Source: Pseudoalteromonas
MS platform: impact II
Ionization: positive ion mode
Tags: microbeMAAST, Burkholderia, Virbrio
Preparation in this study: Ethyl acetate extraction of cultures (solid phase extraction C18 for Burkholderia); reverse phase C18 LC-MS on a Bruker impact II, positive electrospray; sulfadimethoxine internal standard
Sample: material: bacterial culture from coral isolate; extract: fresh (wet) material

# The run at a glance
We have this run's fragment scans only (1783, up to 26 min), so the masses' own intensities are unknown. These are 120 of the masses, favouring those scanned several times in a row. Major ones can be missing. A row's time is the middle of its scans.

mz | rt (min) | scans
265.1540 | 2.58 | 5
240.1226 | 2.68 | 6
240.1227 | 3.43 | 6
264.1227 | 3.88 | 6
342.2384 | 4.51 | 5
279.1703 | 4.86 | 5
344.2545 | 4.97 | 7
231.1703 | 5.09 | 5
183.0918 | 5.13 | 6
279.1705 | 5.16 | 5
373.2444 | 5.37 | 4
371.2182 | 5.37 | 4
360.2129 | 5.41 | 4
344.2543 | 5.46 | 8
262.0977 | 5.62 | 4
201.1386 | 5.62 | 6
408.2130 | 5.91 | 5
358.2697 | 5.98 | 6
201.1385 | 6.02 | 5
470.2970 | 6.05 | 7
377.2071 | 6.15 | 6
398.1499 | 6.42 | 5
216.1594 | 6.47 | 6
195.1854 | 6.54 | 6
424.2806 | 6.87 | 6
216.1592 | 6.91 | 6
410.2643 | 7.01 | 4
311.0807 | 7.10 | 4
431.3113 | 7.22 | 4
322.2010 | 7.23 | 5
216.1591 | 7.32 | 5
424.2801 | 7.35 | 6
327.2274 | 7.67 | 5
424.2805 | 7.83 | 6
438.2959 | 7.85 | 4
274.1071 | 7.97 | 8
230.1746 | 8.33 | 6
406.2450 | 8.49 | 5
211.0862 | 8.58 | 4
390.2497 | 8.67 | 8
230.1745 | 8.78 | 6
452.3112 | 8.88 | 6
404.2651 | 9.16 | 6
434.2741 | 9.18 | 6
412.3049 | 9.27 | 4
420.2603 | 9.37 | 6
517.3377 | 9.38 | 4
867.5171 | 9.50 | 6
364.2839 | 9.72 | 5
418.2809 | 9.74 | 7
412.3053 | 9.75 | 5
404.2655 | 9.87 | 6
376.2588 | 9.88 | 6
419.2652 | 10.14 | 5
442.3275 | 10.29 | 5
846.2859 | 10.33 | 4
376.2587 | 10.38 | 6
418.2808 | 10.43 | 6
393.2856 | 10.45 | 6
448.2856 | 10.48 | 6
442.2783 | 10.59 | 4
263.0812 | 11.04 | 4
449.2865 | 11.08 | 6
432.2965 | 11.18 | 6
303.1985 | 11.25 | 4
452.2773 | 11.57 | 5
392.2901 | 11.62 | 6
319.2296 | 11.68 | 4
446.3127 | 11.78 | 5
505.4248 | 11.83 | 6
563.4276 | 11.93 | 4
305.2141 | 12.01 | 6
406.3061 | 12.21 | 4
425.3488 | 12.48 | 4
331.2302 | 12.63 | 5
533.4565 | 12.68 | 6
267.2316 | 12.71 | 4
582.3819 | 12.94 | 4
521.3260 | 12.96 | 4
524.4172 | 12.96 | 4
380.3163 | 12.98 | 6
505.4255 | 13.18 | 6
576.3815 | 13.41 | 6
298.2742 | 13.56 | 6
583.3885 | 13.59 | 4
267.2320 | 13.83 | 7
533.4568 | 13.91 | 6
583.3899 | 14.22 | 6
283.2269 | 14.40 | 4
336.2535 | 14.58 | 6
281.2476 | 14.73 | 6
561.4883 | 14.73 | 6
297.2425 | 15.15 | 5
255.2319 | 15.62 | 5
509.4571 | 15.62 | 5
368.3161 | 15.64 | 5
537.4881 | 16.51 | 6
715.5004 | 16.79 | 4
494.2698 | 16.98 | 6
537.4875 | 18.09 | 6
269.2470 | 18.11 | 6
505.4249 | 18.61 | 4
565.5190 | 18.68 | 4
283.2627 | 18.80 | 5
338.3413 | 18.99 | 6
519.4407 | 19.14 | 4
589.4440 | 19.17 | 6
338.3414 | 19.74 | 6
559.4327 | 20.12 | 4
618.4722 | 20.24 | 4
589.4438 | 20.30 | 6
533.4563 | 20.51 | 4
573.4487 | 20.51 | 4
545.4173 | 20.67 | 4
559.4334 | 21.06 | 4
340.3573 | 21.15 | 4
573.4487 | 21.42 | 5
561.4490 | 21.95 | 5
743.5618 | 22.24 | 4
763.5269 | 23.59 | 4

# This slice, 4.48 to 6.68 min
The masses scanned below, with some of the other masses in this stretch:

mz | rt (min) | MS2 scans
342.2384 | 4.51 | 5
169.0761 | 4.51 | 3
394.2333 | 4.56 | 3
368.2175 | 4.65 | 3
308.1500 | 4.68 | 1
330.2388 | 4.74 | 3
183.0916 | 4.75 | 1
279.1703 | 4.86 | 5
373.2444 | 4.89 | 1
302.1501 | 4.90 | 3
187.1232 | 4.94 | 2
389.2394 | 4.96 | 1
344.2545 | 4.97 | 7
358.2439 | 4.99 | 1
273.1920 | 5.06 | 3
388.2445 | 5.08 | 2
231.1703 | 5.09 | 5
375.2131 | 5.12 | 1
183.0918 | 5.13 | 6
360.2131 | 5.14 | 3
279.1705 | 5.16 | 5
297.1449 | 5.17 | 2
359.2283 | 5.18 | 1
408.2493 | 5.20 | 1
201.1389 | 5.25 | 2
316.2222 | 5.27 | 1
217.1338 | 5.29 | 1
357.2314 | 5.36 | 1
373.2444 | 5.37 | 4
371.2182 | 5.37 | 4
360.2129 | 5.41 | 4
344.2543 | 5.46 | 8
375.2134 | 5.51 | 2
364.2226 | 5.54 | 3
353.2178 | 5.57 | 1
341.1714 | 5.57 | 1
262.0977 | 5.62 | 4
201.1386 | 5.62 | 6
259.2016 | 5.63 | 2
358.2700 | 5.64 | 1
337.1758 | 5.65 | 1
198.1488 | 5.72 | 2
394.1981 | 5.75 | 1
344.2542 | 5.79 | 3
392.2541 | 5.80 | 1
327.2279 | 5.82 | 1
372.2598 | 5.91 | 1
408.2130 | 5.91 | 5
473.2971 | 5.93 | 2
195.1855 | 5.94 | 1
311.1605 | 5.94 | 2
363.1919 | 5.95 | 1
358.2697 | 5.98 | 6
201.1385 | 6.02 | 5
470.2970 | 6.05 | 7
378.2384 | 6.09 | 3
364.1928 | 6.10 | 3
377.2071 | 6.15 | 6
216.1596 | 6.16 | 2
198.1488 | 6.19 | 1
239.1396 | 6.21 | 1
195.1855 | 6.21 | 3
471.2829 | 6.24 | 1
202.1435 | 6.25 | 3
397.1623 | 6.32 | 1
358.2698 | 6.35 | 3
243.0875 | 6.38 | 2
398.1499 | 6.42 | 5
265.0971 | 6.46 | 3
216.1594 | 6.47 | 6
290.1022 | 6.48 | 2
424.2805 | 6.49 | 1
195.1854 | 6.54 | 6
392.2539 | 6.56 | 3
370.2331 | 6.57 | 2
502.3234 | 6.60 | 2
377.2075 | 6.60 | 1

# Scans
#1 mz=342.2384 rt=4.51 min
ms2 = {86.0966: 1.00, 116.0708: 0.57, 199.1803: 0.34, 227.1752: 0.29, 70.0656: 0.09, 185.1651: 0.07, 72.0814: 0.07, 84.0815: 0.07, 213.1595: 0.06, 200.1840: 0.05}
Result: [M+H]+ of C17H31N3O4; a weak lead is Ile-Ile-Pro, CCC(C)C(N)C(=O)NC(C(=O)N1CCCC1C(=O)O)C(C)CC or something close to it.
Structure candidates for C17H31N3O4 [M+H]+, most likely first:
  25% Ile-Ile-Pro, CCC(C)C(N)C(=O)NC(C(=O)N1CCCC1C(=O)O)C(C)CC
  8% Ile-Leu-Pro, CCC(C)C(N)C(=O)NC(CC(C)C)C(=O)N1CCCC1C(=O)O
  5% Leu-Ile-Pro, CCC(C)C(NC(=O)C(N)CC(C)C)C(=O)N1CCCC1C(=O)O
  5% Leu-Leu-Pro, CC(C)CC(N)C(=O)NC(CC(C)C)C(=O)N1CCCC1C(=O)O
  57% not listed
Peak assignments:
  70.0656 C4H8N+
  72.0814 C4H10N+
  84.0815 C5H10N+
  86.0966 C5H12N+
  116.0708 C5H10NO2+
  185.1651 C10H21N2O+ (C7H11NO3 lost)
  199.1803 C11H23N2O+ (C6H9NO3 lost)
  213.1595 C11H21N2O2+ (C6H11NO2 lost)
  227.1752 C12H23N2O2+ (C5H9NO2 lost)

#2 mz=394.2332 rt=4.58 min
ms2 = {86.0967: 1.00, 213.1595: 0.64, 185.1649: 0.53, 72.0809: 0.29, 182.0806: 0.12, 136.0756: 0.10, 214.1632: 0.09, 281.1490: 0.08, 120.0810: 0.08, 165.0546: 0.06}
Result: [M+H]+ of C20H31N3O5; a weak lead is Leu-Val-Tyr, CC(C)CC(N)C(=O)NC(C(=O)NC(Cc1ccc(O)cc1)C(=O)O)C(C)C or something close to it.
Structure candidates for C20H31N3O5 [M+H]+, most likely first:
  41% Leu-Val-Tyr, CC(C)CC(N)C(=O)NC(C(=O)NC(Cc1ccc(O)cc1)C(=O)O)C(C)C
  12% Ile-Val-Tyr, CCC(C)C(N)C(=O)NC(C(=O)NC(Cc1ccc(O)cc1)C(=O)O)C(C)C
  47% not listed
Peak assignments:
  72.0809 C4H10N+
  86.0967 C5H12N+
  120.0810 C8H10N+
  136.0756 C8H10NO+
  165.0546 C9H9O3+
  182.0806 C9H12NO3+
  185.1649 C10H21N2O+
  213.1595 C11H21N2O2+ (C9H11NO3 lost)
  281.1490 C14H21N2O4+ (C6H11NO lost)

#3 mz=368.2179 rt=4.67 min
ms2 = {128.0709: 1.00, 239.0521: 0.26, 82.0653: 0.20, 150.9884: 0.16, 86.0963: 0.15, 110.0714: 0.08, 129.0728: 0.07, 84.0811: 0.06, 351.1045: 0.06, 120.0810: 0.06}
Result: Candidate ion formulas, none certain: C18H30N3O5+, score 0.18. By mass alone: 128.0709 C6H10NO2+, 120.0810 C8H10N+, 110.0714 C5H8N3+, 86.0963 C5H12N+, 84.0811 C5H10N+, 82.0653 C5H8N+.

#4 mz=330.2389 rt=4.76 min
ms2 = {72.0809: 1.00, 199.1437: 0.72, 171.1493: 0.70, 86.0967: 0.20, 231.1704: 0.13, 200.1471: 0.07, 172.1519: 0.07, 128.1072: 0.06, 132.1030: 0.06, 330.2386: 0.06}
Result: Likely formula C16H31N3O4 ([M+H]+, ion C16H32N3O4+).
Structure candidates for C16H31N3O4 [M+H]+, most likely first:
  29% Val-Val-Leu, CC(C)CC(NC(=O)C(NC(=O)C(N)C(C)C)C(C)C)C(=O)O
  18% Val-Val-Ile, CCC(C)C(NC(=O)C(NC(=O)C(N)C(C)C)C(C)C)C(=O)O
  53% not listed
Peak assignments:
  72.0809 C4H10N+
  86.0967 C5H12N+
  128.1072 C7H14NO+
  171.1493 C9H19N2O+ (C7H13NO3 lost)
  199.1437 C10H19N2O2+ (C6H13NO2 lost)
  231.1704 C11H23N2O3+ (C5H9NO lost)
  330.2386 C16H32N3O4+ (precursor)

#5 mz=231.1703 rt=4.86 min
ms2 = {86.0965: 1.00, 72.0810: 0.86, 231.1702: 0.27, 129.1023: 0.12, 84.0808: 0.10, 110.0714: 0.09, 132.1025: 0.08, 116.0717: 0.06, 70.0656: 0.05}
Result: Likely formula C11H22N2O3 ([M+H]+, ion C11H23N2O3+).
Peak assignments:
  70.0656 C4H8N+ (C7H15NO3 lost)
  72.0810 C4H10N+ (C7H13NO3 lost)
  84.0808 C5H10N+ (C6H13NO3 lost)
  86.0965 C5H12N+ (C6H11NO3 lost)
  129.1023 C6H13N2O+ (C5H10O2 lost)
  132.1025 C6H14NO2+ (C5H9NO lost)
  231.1702 C11H23N2O3+ (precursor)

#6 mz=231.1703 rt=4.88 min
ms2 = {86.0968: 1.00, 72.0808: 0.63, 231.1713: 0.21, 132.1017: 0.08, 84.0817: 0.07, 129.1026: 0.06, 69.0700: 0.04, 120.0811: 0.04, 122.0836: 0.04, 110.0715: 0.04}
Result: [M+H]+ of C11H22N2O3; a weak lead is H-Ile-Val-OH, CCC(C)C(N)C(=O)NC(C(=O)O)C(C)C or something close to it.
Peak assignments:
  69.0700 C5H9+ (C6H14N2O3 lost)
  72.0808 C4H10N+ (C7H13NO3 lost)
  84.0817 C5H10N+ (C6H13NO3 lost)
  86.0968 C5H12N+ (C6H11NO3 lost)
  120.0811 C8H10N+
  129.1026 C6H13N2O+ (C5H10O2 lost)
  132.1017 C6H14NO2+ (C5H9NO lost)
  231.1713 C11H23N2O3+ (precursor)

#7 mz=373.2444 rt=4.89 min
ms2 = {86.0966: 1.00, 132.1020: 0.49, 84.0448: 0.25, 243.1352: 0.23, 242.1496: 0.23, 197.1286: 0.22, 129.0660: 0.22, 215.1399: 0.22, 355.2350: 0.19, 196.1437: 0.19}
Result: [M+H]+ of C17H32N4O5; a weak lead is Gln-Leu-Ile, CCC(C)C(NC(=O)C(CC(C)C)NC(=O)C(N)CCC(N)=O)C(=O)O or something close to it.
Peak assignments:
  84.0448 C4H6NO+
  86.0966 C5H12N+
  129.0660 C5H9N2O2+
  132.1020 C6H14NO2+
  196.1437 C10H18N3O+ (C7H15NO4 lost)
  197.1286 C10H17N2O2+ (C7H16N2O3 lost)
  215.1399 C10H19N2O3+ (C7H14N2O2 lost)
  242.1496 C11H20N3O3+ (C6H13NO2 lost)
  355.2350 C17H31N4O4+ (H2O lost)

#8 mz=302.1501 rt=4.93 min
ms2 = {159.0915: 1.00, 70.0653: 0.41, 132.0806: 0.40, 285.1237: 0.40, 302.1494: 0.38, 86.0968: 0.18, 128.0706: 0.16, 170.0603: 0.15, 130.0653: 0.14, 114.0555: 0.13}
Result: Likely trp-pro, NC(Cc1c[nH]c2ccccc12)C(=O)N1CCCC1C(=O)O or a close isomer (C16H19N3O3, [M+H]+).
Structure candidates for C16H19N3O3 [M+H]+, most likely first:
  40% trp-pro, NC(Cc1c[nH]c2ccccc12)C(=O)N1CCCC1C(=O)O
  60% not listed
Peak assignments:
  70.0653 C4H8N+
  86.0968 C5H12N+
  114.0555 C5H8NO2+ (C11H12N2O lost)
  128.0706 C6H10NO2+ (C10H10N2O lost)
  130.0653 C9H8N+ (C7H12N2O3 lost)
  132.0806 C9H10N+ (C7H10N2O3 lost)
  159.0915 C10H11N2+ (C6H9NO3 lost)
  170.0603 C11H8NO+ (C5H12N2O2 lost)
  285.1237 C16H17N2O3+ (NH3 lost)
  302.1494 C16H20N3O3+ (precursor)

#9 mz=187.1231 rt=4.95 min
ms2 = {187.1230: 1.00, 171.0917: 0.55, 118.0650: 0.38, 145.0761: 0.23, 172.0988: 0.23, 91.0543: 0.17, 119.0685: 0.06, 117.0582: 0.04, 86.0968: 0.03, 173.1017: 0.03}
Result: Tentatively 5-phenyl-2-propan-2-yl-1H-imidazole, CC(C)c1ncc(-c2ccccc2)[nH]1 (C12H14N2, [M+H]+). Class: Azoles.
Structure candidates for C12H14N2 [M+H]+, most likely first:
  64% 5-phenyl-2-propan-2-yl-1H-imidazole, CC(C)c1ncc(-c2ccccc2)[nH]1
  7% 2-propan-2-yl-1H-cycloocta[d]imidazole, CC(C)c1nc2c([nH]1)C=CC=CC=C2
  3% 2-propan-2-yl-7H-cyclohepta[d]pyrimidine, CC(C)c1ncc2c(n1)C=CCC=C2
  26% not listed
Peak assignments:
  91.0543 C7H7+ (C5H8N2 lost)
  118.0650 C8H8N+ (C4H7N lost)
  145.0761 C9H9N2+ (C3H6 lost)
  171.0917 C11H11N2+ (CH4 lost)
  172.0988 C11H12N2+•
  187.1230 C12H15N2+ (precursor)

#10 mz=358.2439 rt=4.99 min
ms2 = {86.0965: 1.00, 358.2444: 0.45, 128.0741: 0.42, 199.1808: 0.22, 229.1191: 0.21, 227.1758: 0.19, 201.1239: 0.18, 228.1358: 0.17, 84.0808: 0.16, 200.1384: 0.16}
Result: By mass alone: 86.0965 C5H12N+, 84.0808 C5H10N+. Possible markers: 86.0965 (leucine or isoleucine immonium), 84.0808 (lysine or pipecolate immonium).

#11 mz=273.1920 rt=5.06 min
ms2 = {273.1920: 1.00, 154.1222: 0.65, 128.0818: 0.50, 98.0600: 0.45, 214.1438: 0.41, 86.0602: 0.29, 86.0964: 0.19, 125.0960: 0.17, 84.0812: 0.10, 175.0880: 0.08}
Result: Likely formula C12H24N4O3 ([M+H]+, ion C12H25N4O3+).
Structure candidates for C12H24N4O3 [M+H]+, most likely first:
  15% COC(=O)C(CC(C)C)NC(=O)CCCN=C(N)N (in silico)
  85% not listed
Peak assignments:
  84.0812 C5H10N+ (C7H15N3O3 lost)
  86.0602 C4H8NO+ (C8H17N3O2 lost)
  86.0964 C5H12N+ (C7H13N3O3 lost)
  98.0600 C5H8NO+ (C7H17N3O2 lost)
  125.0960 C8H13O+ (C4H12N4O2 lost)
  128.0818 C5H10N3O+ (C7H15NO2 lost)
  154.1222 C9H16NO+ (C3H9N3O2 lost)
  214.1438 C11H20NO3+ (CH5N3 lost)
  273.1920 C12H25N4O3+ (precursor)

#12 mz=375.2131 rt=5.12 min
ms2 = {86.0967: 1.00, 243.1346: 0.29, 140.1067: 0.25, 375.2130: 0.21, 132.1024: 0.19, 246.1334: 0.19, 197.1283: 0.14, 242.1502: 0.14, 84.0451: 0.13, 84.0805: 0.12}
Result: Candidate ion formulas, none certain: C17H31N2O7+, score 0.14. By mass alone: 132.1024 C6H14NO2+, 86.0967 C5H12N+, 84.0805 C5H10N+. Possible markers: 86.0967 (leucine or isoleucine immonium).

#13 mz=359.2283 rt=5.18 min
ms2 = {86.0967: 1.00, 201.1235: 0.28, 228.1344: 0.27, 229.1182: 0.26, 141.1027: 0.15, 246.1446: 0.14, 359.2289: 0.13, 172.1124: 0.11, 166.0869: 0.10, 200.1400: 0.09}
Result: [M+H]+ of C16H30N4O5; a weak lead is Asn-Leu-Ile, CCC(C)C(NC(=O)C(CC(C)C)NC(=O)C(N)CC(N)=O)C(=O)O or something close to it. Class: Polypeptides.
Peak assignments:
  86.0967 C5H12N+
  141.1027 C7H13N2O+
  166.0869 C9H12NO2+ (C7H19N3O3 lost)
  172.1124 C12H14N+
  200.1400 C9H18N3O2+ (C7H13NO3 lost)
  201.1235 C9H17N2O3+ (C7H14N2O2 lost)
  228.1344 C10H18N3O3+ (C6H13NO2 lost)
  229.1182 C10H17N2O4+ (C6H14N2O lost)
  246.1446 C10H20N3O4+ (C6H11NO lost)
  359.2289 C16H31N4O5+ (precursor)

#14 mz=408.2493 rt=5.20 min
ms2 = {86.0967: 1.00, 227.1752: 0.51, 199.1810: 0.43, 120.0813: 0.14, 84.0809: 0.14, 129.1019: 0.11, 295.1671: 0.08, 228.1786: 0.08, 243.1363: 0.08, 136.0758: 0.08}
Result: Likely Leu-Leu-Tyr, CC(C)CC(N)C(=O)NC(CC(C)C)C(=O)NC(Cc1ccc(O)cc1)C(=O)O or a close isomer (C21H33N3O5, [M+H]+).
Structure candidates for C21H33N3O5 [M+H]+, most likely first:
  7% Leu-Leu-Tyr, CC(C)CC(N)C(=O)NC(CC(C)C)C(=O)NC(Cc1ccc(O)cc1)C(=O)O
  5% Leu-Ile-Tyr, CCC(C)C(NC(=O)C(N)CC(C)C)C(=O)NC(Cc1ccc(O)cc1)C(=O)O
  3% Ile-Leu-Tyr, CCC(C)C(N)C(=O)NC(CC(C)C)C(=O)NC(Cc1ccc(O)cc1)C(=O)O
  85% not listed
Peak assignments:
  84.0809 C5H10N+
  86.0967 C5H12N+
  120.0813 C8H10N+
  129.1019 C6H13N2O+
  136.0758 C8H10NO+
  199.1810 C11H23N2O+
  227.1752 C12H23N2O2+ (C9H11NO3 lost)

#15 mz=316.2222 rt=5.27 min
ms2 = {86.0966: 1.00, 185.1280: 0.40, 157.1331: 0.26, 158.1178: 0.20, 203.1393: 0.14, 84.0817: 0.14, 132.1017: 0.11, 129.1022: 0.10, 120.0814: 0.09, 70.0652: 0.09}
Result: [M+H]+ of C15H29N3O4; a weak lead is Ala-Leu-Ile, CCC(C)C(NC(=O)C(CC(C)C)NC(=O)C(C)N)C(=O)O or something close to it.
Peak assignments:
  70.0652 C4H8N+
  84.0817 C5H10N+
  86.0966 C5H12N+
  120.0814 C8H10N+
  129.1022 C6H13N2O+ (C9H17NO3 lost)
  132.1017 C6H14NO2+ (C9H16N2O2 lost)
  157.1331 C8H17N2O+ (C7H13NO3 lost)
  158.1178 C8H16NO2+ (C7H14N2O2 lost)
  185.1280 C9H17N2O2+ (C6H13NO2 lost)
  203.1393 C9H19N2O3+ (C6H11NO lost)

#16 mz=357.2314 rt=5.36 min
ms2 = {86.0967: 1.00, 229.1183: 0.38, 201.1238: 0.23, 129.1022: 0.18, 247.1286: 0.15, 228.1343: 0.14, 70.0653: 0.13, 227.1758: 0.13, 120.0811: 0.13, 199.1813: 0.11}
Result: By mass alone: 129.1022 C6H13N2O+, 120.0811 C8H10N+, 86.0967 C5H12N+, 70.0653 C4H8N+. Possible markers: 86.0967 (leucine or isoleucine immonium).

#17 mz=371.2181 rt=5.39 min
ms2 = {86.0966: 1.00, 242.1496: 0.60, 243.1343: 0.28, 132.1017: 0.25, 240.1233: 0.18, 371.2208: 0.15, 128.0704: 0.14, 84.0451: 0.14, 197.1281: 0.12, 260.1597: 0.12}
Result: Best ion formula, uncertain: C18H31N2O6+. This ion alone may not settle the call.
Peak assignments:
  84.0451 C4H6NO+
  86.0966 C5H12N+
  128.0704 C6H10NO2+
  132.1017 C6H14NO2+
  197.1281 C10H17N2O2+ (C8H14O4 lost)
  240.1233 C12H18NO4+ (C6H13NO2 lost)
  243.1343 C11H19N2O4+ (C7H12O2 lost)
  371.2208 C18H31N2O6+ (precursor)

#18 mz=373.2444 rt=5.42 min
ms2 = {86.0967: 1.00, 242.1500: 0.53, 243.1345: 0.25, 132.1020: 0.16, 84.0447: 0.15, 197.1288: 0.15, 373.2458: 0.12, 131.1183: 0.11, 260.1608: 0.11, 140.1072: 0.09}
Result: [M+H]+ of C17H32N4O5; a weak lead is Gln-Leu-Ile, CCC(C)C(NC(=O)C(CC(C)C)NC(=O)C(N)CCC(N)=O)C(=O)O or something close to it.
Peak assignments:
  84.0447 C4H6NO+
  86.0967 C5H12N+
  131.1183 C6H15N2O+
  132.1020 C6H14NO2+
  140.1072 C8H14NO+
  197.1288 C10H17N2O2+ (C7H16N2O3 lost)
  242.1500 C11H20N3O3+ (C6H13NO2 lost)
  243.1345 C11H19N2O4+ (C6H14N2O lost)
  260.1608 C11H22N3O4+ (C6H11NO lost)
  373.2458 C17H33N4O5+ (precursor)

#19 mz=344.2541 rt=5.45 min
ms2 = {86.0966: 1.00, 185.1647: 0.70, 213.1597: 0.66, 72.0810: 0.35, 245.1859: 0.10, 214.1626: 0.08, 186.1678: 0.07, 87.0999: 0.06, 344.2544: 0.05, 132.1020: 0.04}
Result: Likely formula C17H33N3O4 ([M+H]+, ion C17H34N3O4+). Class: Polypeptides.
Structure candidates for C17H33N3O4 [M+H]+, most likely first:
  6% Val-Ile-Ile, CCC(C)C(NC(=O)C(NC(=O)C(N)C(C)C)C(C)CC)C(=O)O
  4% Val-Ile-Leu, CCC(C)C(NC(=O)C(N)C(C)C)C(=O)NC(CC(C)C)C(=O)O
  3% Val-Leu-Ile, CCC(C)C(NC(=O)C(CC(C)C)NC(=O)C(N)C(C)C)C(=O)O
  87% not listed
Peak assignments:
  72.0810 C4H10N+
  86.0966 C5H12N+
  185.1647 C10H21N2O+ (C7H13NO3 lost)
  213.1597 C11H21N2O2+ (C6H13NO2 lost)
  245.1859 C12H25N2O3+ (C5H9NO lost)
  344.2544 C17H34N3O4+ (precursor)

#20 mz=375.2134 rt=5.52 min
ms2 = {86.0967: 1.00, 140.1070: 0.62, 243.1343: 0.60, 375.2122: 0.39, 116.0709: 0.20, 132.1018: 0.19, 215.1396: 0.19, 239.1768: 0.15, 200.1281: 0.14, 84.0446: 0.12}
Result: Candidate ion formulas, none certain: C17H31N2O7+, score 0.57. The first would be C17H30N2O7 as [M+H]+. Assuming C17H31N2O7+: fragment formulas: 243.1343 C11H19N2O4+, 215.1396 C10H19N2O3+, 200.1281 C10H18NO3+, 140.1070 C8H14NO+, 132.1018 C6H14NO2+, 116.0709 C5H10NO2+, 86.0967 C5H12N+, 84.0446 C4H6NO+.

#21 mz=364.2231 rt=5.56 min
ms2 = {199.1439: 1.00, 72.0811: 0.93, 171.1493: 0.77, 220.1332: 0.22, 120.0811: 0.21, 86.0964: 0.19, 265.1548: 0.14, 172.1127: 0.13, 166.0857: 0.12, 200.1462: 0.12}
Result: Likely Val-Val-Phe, CC(C)C(N)C(=O)NC(C(=O)NC(Cc1ccccc1)C(=O)O)C(C)C or a close isomer (C19H29N3O4, [M+H]+).
Peak assignments:
  72.0811 C4H10N+
  86.0964 C5H12N+
  120.0811 C8H10N+
  166.0857 C9H12NO2+ (C10H18N2O2 lost)
  171.1493 C9H19N2O+ (C10H11NO3 lost)
  172.1127 C12H14N+ (C7H16N2O4 lost)
  199.1439 C10H19N2O2+ (C9H11NO2 lost)
  220.1332 C13H18NO2+ (C6H12N2O2 lost)
  265.1548 C14H21N2O3+ (C5H9NO lost)

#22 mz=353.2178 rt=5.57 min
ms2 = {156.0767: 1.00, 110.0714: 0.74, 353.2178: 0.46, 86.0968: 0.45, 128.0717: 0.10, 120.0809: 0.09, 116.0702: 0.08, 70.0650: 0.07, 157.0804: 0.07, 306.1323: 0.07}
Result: Best ion formula, uncertain: C17H29N4O4+.
Structure candidates for C17H28N4O4 [M+H]+, most likely first:
  13% CCCCCCCCC(=O)NCC(=O)NC(Cc1cnc[nH]1)C(=O)O
  8% CCCCCCCC(=O)NCCC(=O)NC(Cc1cnc[nH]1)C(=O)O
  79% not listed
Peak assignments:
  70.0650 C4H8N+
  86.0968 C5H12N+
  110.0714 C5H8N3+
  116.0702 C5H10NO2+
  120.0809 C8H10N+
  156.0767 C6H10N3O2+ (C11H19NO2 lost)
  353.2178 C17H29N4O4+ (precursor)

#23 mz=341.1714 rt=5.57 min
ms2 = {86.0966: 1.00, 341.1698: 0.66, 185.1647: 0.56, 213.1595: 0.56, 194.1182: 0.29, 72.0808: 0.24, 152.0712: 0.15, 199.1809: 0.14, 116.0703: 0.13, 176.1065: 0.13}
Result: Best ion formula, uncertain: C16H25N2O6+. A better scan would help confirm this.
Peak assignments:
  72.0808 C4H10N+
  86.0966 C5H12N+
  116.0703 C5H10NO2+
  152.0712 C8H10NO2+ (C8H15NO4 lost)
  176.1065 C11H14NO+ (C5H11NO5 lost)
  185.1647 C10H21N2O+ (C6H4O5 lost)
  194.1182 C11H16NO2+ (C5H9NO4 lost)
  213.1595 C11H21N2O2+ (C5H4O4 lost)
  341.1698 C16H25N2O6+ (precursor)

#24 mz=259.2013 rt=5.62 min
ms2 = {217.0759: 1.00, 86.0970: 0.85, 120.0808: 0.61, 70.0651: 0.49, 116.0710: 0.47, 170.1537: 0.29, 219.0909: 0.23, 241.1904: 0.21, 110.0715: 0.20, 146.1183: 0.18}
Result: Best ion formula, uncertain: C13H27N2O3+. Possibly formed in the source.
Peak assignments:
  70.0651 C4H8N+ (C9H19NO3 lost)
  86.0970 C5H12N+ (C8H15NO3 lost)
  116.0710 C5H10NO2+ (C8H17NO lost)
  120.0808 C8H10N+
  146.1183 C7H16NO2+ (C6H11NO lost)
  170.1537 C10H20NO+ (C3H7NO2 lost)
  241.1904 C13H25N2O2+ (H2O lost)

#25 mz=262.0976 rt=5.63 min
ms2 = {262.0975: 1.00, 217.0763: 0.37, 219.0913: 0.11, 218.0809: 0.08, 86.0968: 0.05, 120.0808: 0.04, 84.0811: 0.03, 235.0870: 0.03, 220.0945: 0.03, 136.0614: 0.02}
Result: Tentatively 10H-indolo[3,2-b]quinoline-11-carboxamide, NC(=O)c1c2ccccc2nc2c1[nH]c1ccccc12 (C16H11N3O, [M+H]+).
Structure candidates for C16H11N3O [M+H]+, most likely first:
  62% 10H-indolo[3,2-b]quinoline-11-carboxamide, NC(=O)c1c2ccccc2nc2c1[nH]c1ccccc12
  38% not listed
Peak assignments:
  217.0763 C15H9N2+ (CH3NO lost)
  219.0913 C15H11N2+ (HNCO lost)
  235.0870 C15H11N2O+ (HCN lost)
  262.0975 C16H12N3O+ (precursor)

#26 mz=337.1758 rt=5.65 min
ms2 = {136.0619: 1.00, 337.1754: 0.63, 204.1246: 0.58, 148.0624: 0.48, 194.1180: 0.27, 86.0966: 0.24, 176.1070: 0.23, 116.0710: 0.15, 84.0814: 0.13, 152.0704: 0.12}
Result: By mass alone: 152.0704 C8H10NO2+, 136.0619 C5H6N5+, 116.0710 C5H10NO2+, 86.0966 C5H12N+, 84.0814 C5H10N+. Possible markers: 136.0619 (protonated adenine), 86.0966 (leucine or isoleucine immonium).

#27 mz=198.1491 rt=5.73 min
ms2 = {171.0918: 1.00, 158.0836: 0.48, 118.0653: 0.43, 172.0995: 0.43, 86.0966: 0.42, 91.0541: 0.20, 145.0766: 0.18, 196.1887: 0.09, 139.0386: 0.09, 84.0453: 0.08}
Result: Best ion formula, uncertain: C11H20NO2+. Much of the strong signal is not assigned to this ion.

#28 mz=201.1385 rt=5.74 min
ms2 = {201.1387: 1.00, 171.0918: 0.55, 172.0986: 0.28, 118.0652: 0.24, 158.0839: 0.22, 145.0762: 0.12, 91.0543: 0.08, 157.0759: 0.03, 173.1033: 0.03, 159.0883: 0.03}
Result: Tentatively 2-butan-2-yl-5-phenyl-1H-imidazole, CCC(C)c1ncc(-c2ccccc2)[nH]1 (C13H16N2, [M+H]+).
Structure candidates for C13H16N2 [M+H]+, most likely first:
  68% 2-butan-2-yl-5-phenyl-1H-imidazole, CCC(C)c1ncc(-c2ccccc2)[nH]1
  4% 2-(2-methylpropyl)-5-phenyl-1H-imidazole, CC(C)Cc1ncc(-c2ccccc2)[nH]1
  28% not listed
Peak assignments:
  91.0543 C7H7+ (C6H10N2 lost)
  118.0652 C8H8N+ (C5H9N lost)
  145.0762 C9H9N2+ (C4H8 lost)
  157.0759 C10H9N2+ (C3H8 lost)
  158.0839 C10H10N2+•
  171.0918 C11H11N2+ (C2H6 lost)
  172.0986 C11H12N2+•
  201.1387 C13H17N2+ (precursor)

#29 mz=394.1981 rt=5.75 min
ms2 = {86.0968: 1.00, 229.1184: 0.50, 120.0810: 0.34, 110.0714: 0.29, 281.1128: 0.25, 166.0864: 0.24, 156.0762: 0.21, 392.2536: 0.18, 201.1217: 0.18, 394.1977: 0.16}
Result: Likely formula C19H27N3O6 ([M+H]+, ion C19H28N3O6+).
Structure candidates for C19H27N3O6 [M+H]+, most likely first:
  16% Ile-Asp-Phe, CCC(C)C(N)C(=O)NC(CC(=O)O)C(=O)NC(Cc1ccccc1)C(=O)O
  84% not listed
Peak assignments:
  86.0968 C5H12N+
  110.0714 C5H8N3+
  120.0810 C8H10N+
  156.0762 C6H10N3O2+
  166.0864 C9H12NO2+
  229.1184 C10H17N2O4+ (C9H11NO2 lost)
  281.1128 C13H17N2O5+ (C6H11NO lost)
  394.1977 C19H28N3O6+ (precursor)

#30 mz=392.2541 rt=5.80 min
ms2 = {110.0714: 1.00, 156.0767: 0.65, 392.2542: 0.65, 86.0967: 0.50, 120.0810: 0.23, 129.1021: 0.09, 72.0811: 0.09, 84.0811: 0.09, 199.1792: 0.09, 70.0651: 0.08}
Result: Best ion formula, uncertain: C21H34N3O4+.
Peak assignments:
  70.0651 C4H8N+
  72.0811 C4H10N+
  84.0811 C5H10N+
  86.0967 C5H12N+
  110.0714 C5H8N3+
  120.0810 C8H10N+
  129.1021 C6H13N2O+
  156.0767 C6H10N3O2+
  392.2542 C21H34N3O4+ (precursor)

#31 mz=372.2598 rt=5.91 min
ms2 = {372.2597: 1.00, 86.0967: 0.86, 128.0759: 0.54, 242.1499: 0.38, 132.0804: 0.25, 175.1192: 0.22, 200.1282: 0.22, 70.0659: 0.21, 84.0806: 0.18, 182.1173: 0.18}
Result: By mass alone: 132.0804 C9H10N+, 86.0967 C5H12N+, 84.0806 C5H10N+. Possible markers: 86.0967 (leucine or isoleucine immonium), 84.0806 (lysine or pipecolate immonium).

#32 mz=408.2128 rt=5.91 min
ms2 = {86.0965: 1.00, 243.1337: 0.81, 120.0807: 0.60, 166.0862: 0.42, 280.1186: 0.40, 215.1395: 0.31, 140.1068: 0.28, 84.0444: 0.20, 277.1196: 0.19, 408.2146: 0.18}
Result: [M+H]+ of C20H29N3O6; a weak lead is Glu-Leu-Phe, CC(C)CC(NC(=O)C(N)CCC(=O)O)C(=O)NC(Cc1ccccc1)C(=O)O or something close to it.
Peak assignments:
  84.0444 C4H6NO+
  86.0965 C5H12N+
  120.0807 C8H10N+
  140.1068 C8H14NO+
  166.0862 C9H12NO2+
  215.1395 C10H19N2O3+ (C10H11NO3 lost)
  243.1337 C11H19N2O4+ (C9H11NO2 lost)
  280.1186 C14H18NO5+ (C6H12N2O lost)
  408.2146 C20H30N3O6+ (precursor)

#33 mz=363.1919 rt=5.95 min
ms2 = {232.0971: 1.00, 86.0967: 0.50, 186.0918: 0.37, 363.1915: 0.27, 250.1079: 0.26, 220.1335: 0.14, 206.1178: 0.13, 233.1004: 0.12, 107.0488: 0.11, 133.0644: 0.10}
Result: Best ion formula, uncertain: C19H27N2O5+.
Structure candidates for C19H26N2O5 [M+H]+, most likely first:
  11% CC(C)CC1NC(=O)C(C(C)O)NC(=O)C(Cc2ccccc2)OC1=O (in silico)
  89% not listed
Peak assignments:
  86.0967 C5H12N+
  107.0488 C7H7O+
  133.0644 C9H9O+
  186.0918 C12H12NO+ (C7H15NO4 lost)
  206.1178 C12H16NO2+ (C7H11NO3 lost)
  220.1335 C13H18NO2+ (C6H9NO3 lost)
  232.0971 C13H14NO3+ (C6H13NO2 lost)
  250.1079 C13H16NO4+ (C6H11NO lost)
  363.1915 C19H27N2O5+ (precursor)

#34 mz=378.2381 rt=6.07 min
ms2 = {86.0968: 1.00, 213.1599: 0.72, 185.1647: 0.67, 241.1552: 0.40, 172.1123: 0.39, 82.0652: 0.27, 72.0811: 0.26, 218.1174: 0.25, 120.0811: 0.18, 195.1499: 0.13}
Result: [M+H]+ of C20H31N3O4; a weak lead is Ile-Val-Phe, CCC(C)C(N)C(=O)NC(C(=O)NC(Cc1ccccc1)C(=O)O)C(C)C or something close to it. Class: Polypeptides.
Structure candidates for C20H31N3O4 [M+H]+, most likely first:
  44% Ile-Val-Phe, CCC(C)C(N)C(=O)NC(C(=O)NC(Cc1ccccc1)C(=O)O)C(C)C
  4% Leu-Val-Phe, CC(C)CC(N)C(=O)NC(C(=O)NC(Cc1ccccc1)C(=O)O)C(C)C
  3% Val-Ile-Phe, CCC(C)C(NC(=O)C(N)C(C)C)C(=O)NC(Cc1ccccc1)C(=O)O
  49% not listed
Peak assignments:
  72.0811 C4H10N+
  82.0652 C5H8N+
  86.0968 C5H12N+
  120.0811 C8H10N+
  172.1123 C12H14N+
  185.1647 C10H21N2O+ (C10H11NO3 lost)
  195.1499 C11H19N2O+ (C9H13NO3 lost)
  213.1599 C11H21N2O2+ (C9H11NO2 lost)
  218.1174 C13H16NO2+ (C7H16N2O2 lost)
  241.1552 C12H21N2O3+ (C8H11NO lost)

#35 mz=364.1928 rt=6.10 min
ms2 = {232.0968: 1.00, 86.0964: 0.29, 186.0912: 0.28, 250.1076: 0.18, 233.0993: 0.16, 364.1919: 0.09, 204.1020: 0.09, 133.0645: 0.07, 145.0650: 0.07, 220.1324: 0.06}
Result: Candidate ion formulas, none certain: C20H30NO3S+, score 0.10. By mass alone: 86.0964 C5H12N+. Possible markers: 86.0964 (leucine or isoleucine immonium).

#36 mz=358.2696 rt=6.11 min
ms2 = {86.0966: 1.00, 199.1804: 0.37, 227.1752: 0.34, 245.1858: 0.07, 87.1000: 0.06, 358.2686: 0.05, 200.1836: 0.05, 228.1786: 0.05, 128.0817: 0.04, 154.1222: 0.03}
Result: Likely formula C18H35N3O4 ([M+H]+, ion C18H36N3O4+).
Structure candidates for C18H35N3O4 [M+H]+, most likely first:
  15% Leu-leu-leu, CC(C)CC(N)C(=O)NC(CC(C)C)C(=O)NC(CC(C)C)C(=O)O
  4% Ile-Ile-Ile, CCC(C)C(N)C(=O)NC(C(=O)NC(C(=O)O)C(C)CC)C(C)CC
  81% not listed
Peak assignments:
  86.0966 C5H12N+
  128.0817 C5H10N3O+
  199.1804 C11H23N2O+ (C7H13NO3 lost)
  227.1752 C12H23N2O2+ (C6H13NO2 lost)
  245.1858 C12H25N2O3+ (C6H11NO lost)
  358.2686 C18H36N3O4+ (precursor)

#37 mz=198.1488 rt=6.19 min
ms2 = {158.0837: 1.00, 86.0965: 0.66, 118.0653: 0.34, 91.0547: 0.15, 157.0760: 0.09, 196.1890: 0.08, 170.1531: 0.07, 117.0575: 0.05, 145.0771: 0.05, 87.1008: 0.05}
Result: Best ion formula, uncertain: C11H20NO2+.
Peak assignments:
  86.0965 C5H12N+ (C6H8O2 lost)
  91.0547 C7H7+
  118.0653 C8H8N+
  170.1531 C10H20NO+ (CO lost)

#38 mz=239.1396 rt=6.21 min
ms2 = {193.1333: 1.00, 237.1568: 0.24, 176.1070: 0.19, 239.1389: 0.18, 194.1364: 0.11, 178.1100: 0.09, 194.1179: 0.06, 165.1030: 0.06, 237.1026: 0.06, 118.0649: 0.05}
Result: Best ion formula, uncertain: C12H19N2O3+. A better scan would help confirm this.
Structure candidates for C12H18N2O3 [M+H]+, most likely first:
  38% NCCCNC(Cc1ccc(O)cc1)C(=O)O
  62% not listed
Peak assignments:
  118.0649 C8H8N+ (C4H11NO3 lost)
  165.1030 C9H13N2O+ (C3H6O2 lost)
  176.1070 C11H14NO+ (CH5NO2 lost)
  193.1333 C11H17N2O+ (CH2O2 lost)
  194.1179 C11H16NO2+ (CH3NO lost)
  239.1389 C12H19N2O3+ (precursor)

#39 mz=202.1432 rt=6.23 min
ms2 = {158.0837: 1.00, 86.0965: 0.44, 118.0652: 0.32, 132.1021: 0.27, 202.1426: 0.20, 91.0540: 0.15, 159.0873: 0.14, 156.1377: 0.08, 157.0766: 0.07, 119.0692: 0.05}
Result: Likely formula C10H19NO3 ([M+H]+, ion C10H20NO3+).
Peak assignments:
  86.0965 C5H12N+ (C5H8O3 lost)
  91.0540 C7H7+
  118.0652 C8H8N+
  132.1021 C6H14NO2+ (C4H6O lost)
  156.1377 C9H18NO+ (CH2O2 lost)
  202.1426 C10H20NO3+ (precursor)

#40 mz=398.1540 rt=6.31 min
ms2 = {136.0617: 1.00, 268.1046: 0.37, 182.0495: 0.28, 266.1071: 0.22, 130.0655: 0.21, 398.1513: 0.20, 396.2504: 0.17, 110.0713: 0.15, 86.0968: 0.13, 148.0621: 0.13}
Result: By mass alone: 148.0621 C6H6N5+, 136.0617 C5H6N5+, 130.0655 C9H8N+, 110.0713 C5H8N3+, 86.0968 C5H12N+. Possible markers: 136.0617 (protonated adenine), 130.0655 (indole methylene), 110.0713 (histidine immonium).

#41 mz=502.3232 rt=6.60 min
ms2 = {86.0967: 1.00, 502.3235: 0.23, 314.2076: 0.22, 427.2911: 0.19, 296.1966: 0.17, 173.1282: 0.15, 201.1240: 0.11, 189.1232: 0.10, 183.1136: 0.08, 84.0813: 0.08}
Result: Likely formula C23H43N5O7 ([M+H]+, ion C23H44N5O7+).
Peak assignments:
  84.0813 C5H10N+
  86.0967 C5H12N+
  173.1282 C8H17N2O2+
  183.1136 C9H15N2O2+
  189.1232 C8H17N2O3+
  201.1240 C9H17N2O3+
  296.1966 C15H26N3O3+
  314.2076 C15H28N3O4+ (C8H16N2O3 lost)
  427.2911 C21H39N4O5+ (C2H5NO2 lost)
  502.3235 C23H44N5O7+ (precursor)

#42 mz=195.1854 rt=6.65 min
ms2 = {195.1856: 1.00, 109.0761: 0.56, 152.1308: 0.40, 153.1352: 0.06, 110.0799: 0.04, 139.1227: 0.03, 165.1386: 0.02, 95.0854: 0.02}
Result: The ion is C12H23N2+. Class: Azoles.
Peak assignments:
  109.0761 C6H9N2+ (C6H14 lost)
  139.1227 C8H15N2+ (C4H8 lost)
  195.1856 C12H23N2+ (precursor)

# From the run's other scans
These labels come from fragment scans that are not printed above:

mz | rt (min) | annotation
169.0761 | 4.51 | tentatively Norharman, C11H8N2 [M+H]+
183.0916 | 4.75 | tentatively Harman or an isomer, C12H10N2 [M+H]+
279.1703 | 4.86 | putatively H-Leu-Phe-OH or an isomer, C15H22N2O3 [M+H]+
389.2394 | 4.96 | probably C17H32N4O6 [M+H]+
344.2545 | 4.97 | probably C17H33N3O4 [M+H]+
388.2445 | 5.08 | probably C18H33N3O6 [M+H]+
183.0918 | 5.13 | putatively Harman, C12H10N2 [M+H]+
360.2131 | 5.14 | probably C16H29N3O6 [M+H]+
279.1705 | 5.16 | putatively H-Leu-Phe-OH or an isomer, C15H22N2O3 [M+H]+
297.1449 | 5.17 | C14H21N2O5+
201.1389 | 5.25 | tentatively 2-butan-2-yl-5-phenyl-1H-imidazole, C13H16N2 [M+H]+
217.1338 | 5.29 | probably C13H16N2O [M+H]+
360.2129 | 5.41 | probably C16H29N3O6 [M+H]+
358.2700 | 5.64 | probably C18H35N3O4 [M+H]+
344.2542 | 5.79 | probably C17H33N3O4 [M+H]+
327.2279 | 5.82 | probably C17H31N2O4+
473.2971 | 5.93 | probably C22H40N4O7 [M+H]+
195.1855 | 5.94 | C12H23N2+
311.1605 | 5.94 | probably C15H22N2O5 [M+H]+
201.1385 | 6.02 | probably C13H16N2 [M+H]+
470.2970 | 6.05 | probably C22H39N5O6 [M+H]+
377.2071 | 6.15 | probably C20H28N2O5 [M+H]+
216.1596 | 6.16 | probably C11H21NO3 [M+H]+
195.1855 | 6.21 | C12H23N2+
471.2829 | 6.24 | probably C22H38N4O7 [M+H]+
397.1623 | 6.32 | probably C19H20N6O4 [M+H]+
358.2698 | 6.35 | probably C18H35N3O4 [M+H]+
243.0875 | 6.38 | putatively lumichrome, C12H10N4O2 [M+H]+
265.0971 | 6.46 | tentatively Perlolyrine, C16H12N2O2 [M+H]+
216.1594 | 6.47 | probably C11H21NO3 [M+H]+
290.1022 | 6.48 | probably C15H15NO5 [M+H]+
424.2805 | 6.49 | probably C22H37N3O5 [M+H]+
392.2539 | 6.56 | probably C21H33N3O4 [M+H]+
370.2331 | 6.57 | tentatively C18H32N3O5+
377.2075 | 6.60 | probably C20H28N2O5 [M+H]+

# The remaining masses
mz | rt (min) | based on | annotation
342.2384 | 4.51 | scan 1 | tentatively Ile-Ile-Pro or an isomer, C17H31N3O4 [M+H]+
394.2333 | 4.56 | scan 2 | tentatively Leu-Val-Tyr or an isomer, C20H31N3O5 [M+H]+
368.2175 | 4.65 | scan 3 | unknown
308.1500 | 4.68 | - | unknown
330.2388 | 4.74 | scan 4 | probably C16H31N3O4 [M+H]+
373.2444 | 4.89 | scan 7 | tentatively Gln-Leu-Ile or an isomer, C17H32N4O5 [M+H]+
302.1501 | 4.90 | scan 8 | likely trp-pro or an isomer, C16H19N3O3 [M+H]+
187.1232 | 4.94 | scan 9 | tentatively 5-phenyl-2-propan-2-yl-1H-imidazole, C12H14N2 [M+H]+
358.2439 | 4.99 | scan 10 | unknown
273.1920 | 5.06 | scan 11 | probably C12H24N4O3 [M+H]+
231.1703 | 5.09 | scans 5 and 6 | tentatively H-Ile-Val-OH or an isomer, C11H22N2O3 [M+H]+
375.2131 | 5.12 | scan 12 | unknown
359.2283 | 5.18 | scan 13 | tentatively Asn-Leu-Ile or an isomer, C16H30N4O5 [M+H]+
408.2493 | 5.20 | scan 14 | likely Leu-Leu-Tyr or an isomer, C21H33N3O5 [M+H]+
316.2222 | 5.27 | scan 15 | tentatively Ala-Leu-Ile or an isomer, C15H29N3O4 [M+H]+
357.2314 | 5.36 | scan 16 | unknown
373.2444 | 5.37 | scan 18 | tentatively Gln-Leu-Ile or an isomer, C17H32N4O5 [M+H]+
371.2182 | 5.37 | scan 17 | tentatively C18H31N2O6+
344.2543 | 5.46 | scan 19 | probably C17H33N3O4 [M+H]+
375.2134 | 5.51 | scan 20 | unknown
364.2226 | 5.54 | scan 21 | likely Val-Val-Phe or an isomer, C19H29N3O4 [M+H]+
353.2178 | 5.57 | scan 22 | tentatively C17H29N4O4+
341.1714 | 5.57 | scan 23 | tentatively C16H25N2O6+
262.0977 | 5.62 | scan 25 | tentatively 10H-indolo[3,2-b]quinoline-11-carboxamide, C16H11N3O [M+H]+
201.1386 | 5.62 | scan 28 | tentatively 2-butan-2-yl-5-phenyl-1H-imidazole, C13H16N2 [M+H]+
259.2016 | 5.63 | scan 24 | tentatively C13H27N2O3+
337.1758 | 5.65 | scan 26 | unknown
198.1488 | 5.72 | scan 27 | tentatively C11H20NO2+ (the spectrum may be mixed)
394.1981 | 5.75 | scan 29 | probably C19H27N3O6 [M+H]+
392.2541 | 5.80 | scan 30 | tentatively C21H34N3O4+
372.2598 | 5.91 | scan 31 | unknown
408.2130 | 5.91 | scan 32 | tentatively Glu-Leu-Phe or an isomer, C20H29N3O6 [M+H]+
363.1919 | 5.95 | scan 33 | tentatively C19H27N2O5+
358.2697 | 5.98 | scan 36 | probably C18H35N3O4 [M+H]+
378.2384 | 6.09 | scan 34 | tentatively Ile-Val-Phe or an isomer, C20H31N3O4 [M+H]+
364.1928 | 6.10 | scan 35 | unknown
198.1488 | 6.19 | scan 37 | tentatively C11H20NO2+
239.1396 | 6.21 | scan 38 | tentatively C12H19N2O3+
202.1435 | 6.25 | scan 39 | probably C10H19NO3 [M+H]+
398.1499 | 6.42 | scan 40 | unknown
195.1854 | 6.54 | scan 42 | C12H23N2+
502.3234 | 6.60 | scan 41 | probably C23H43N5O7 [M+H]+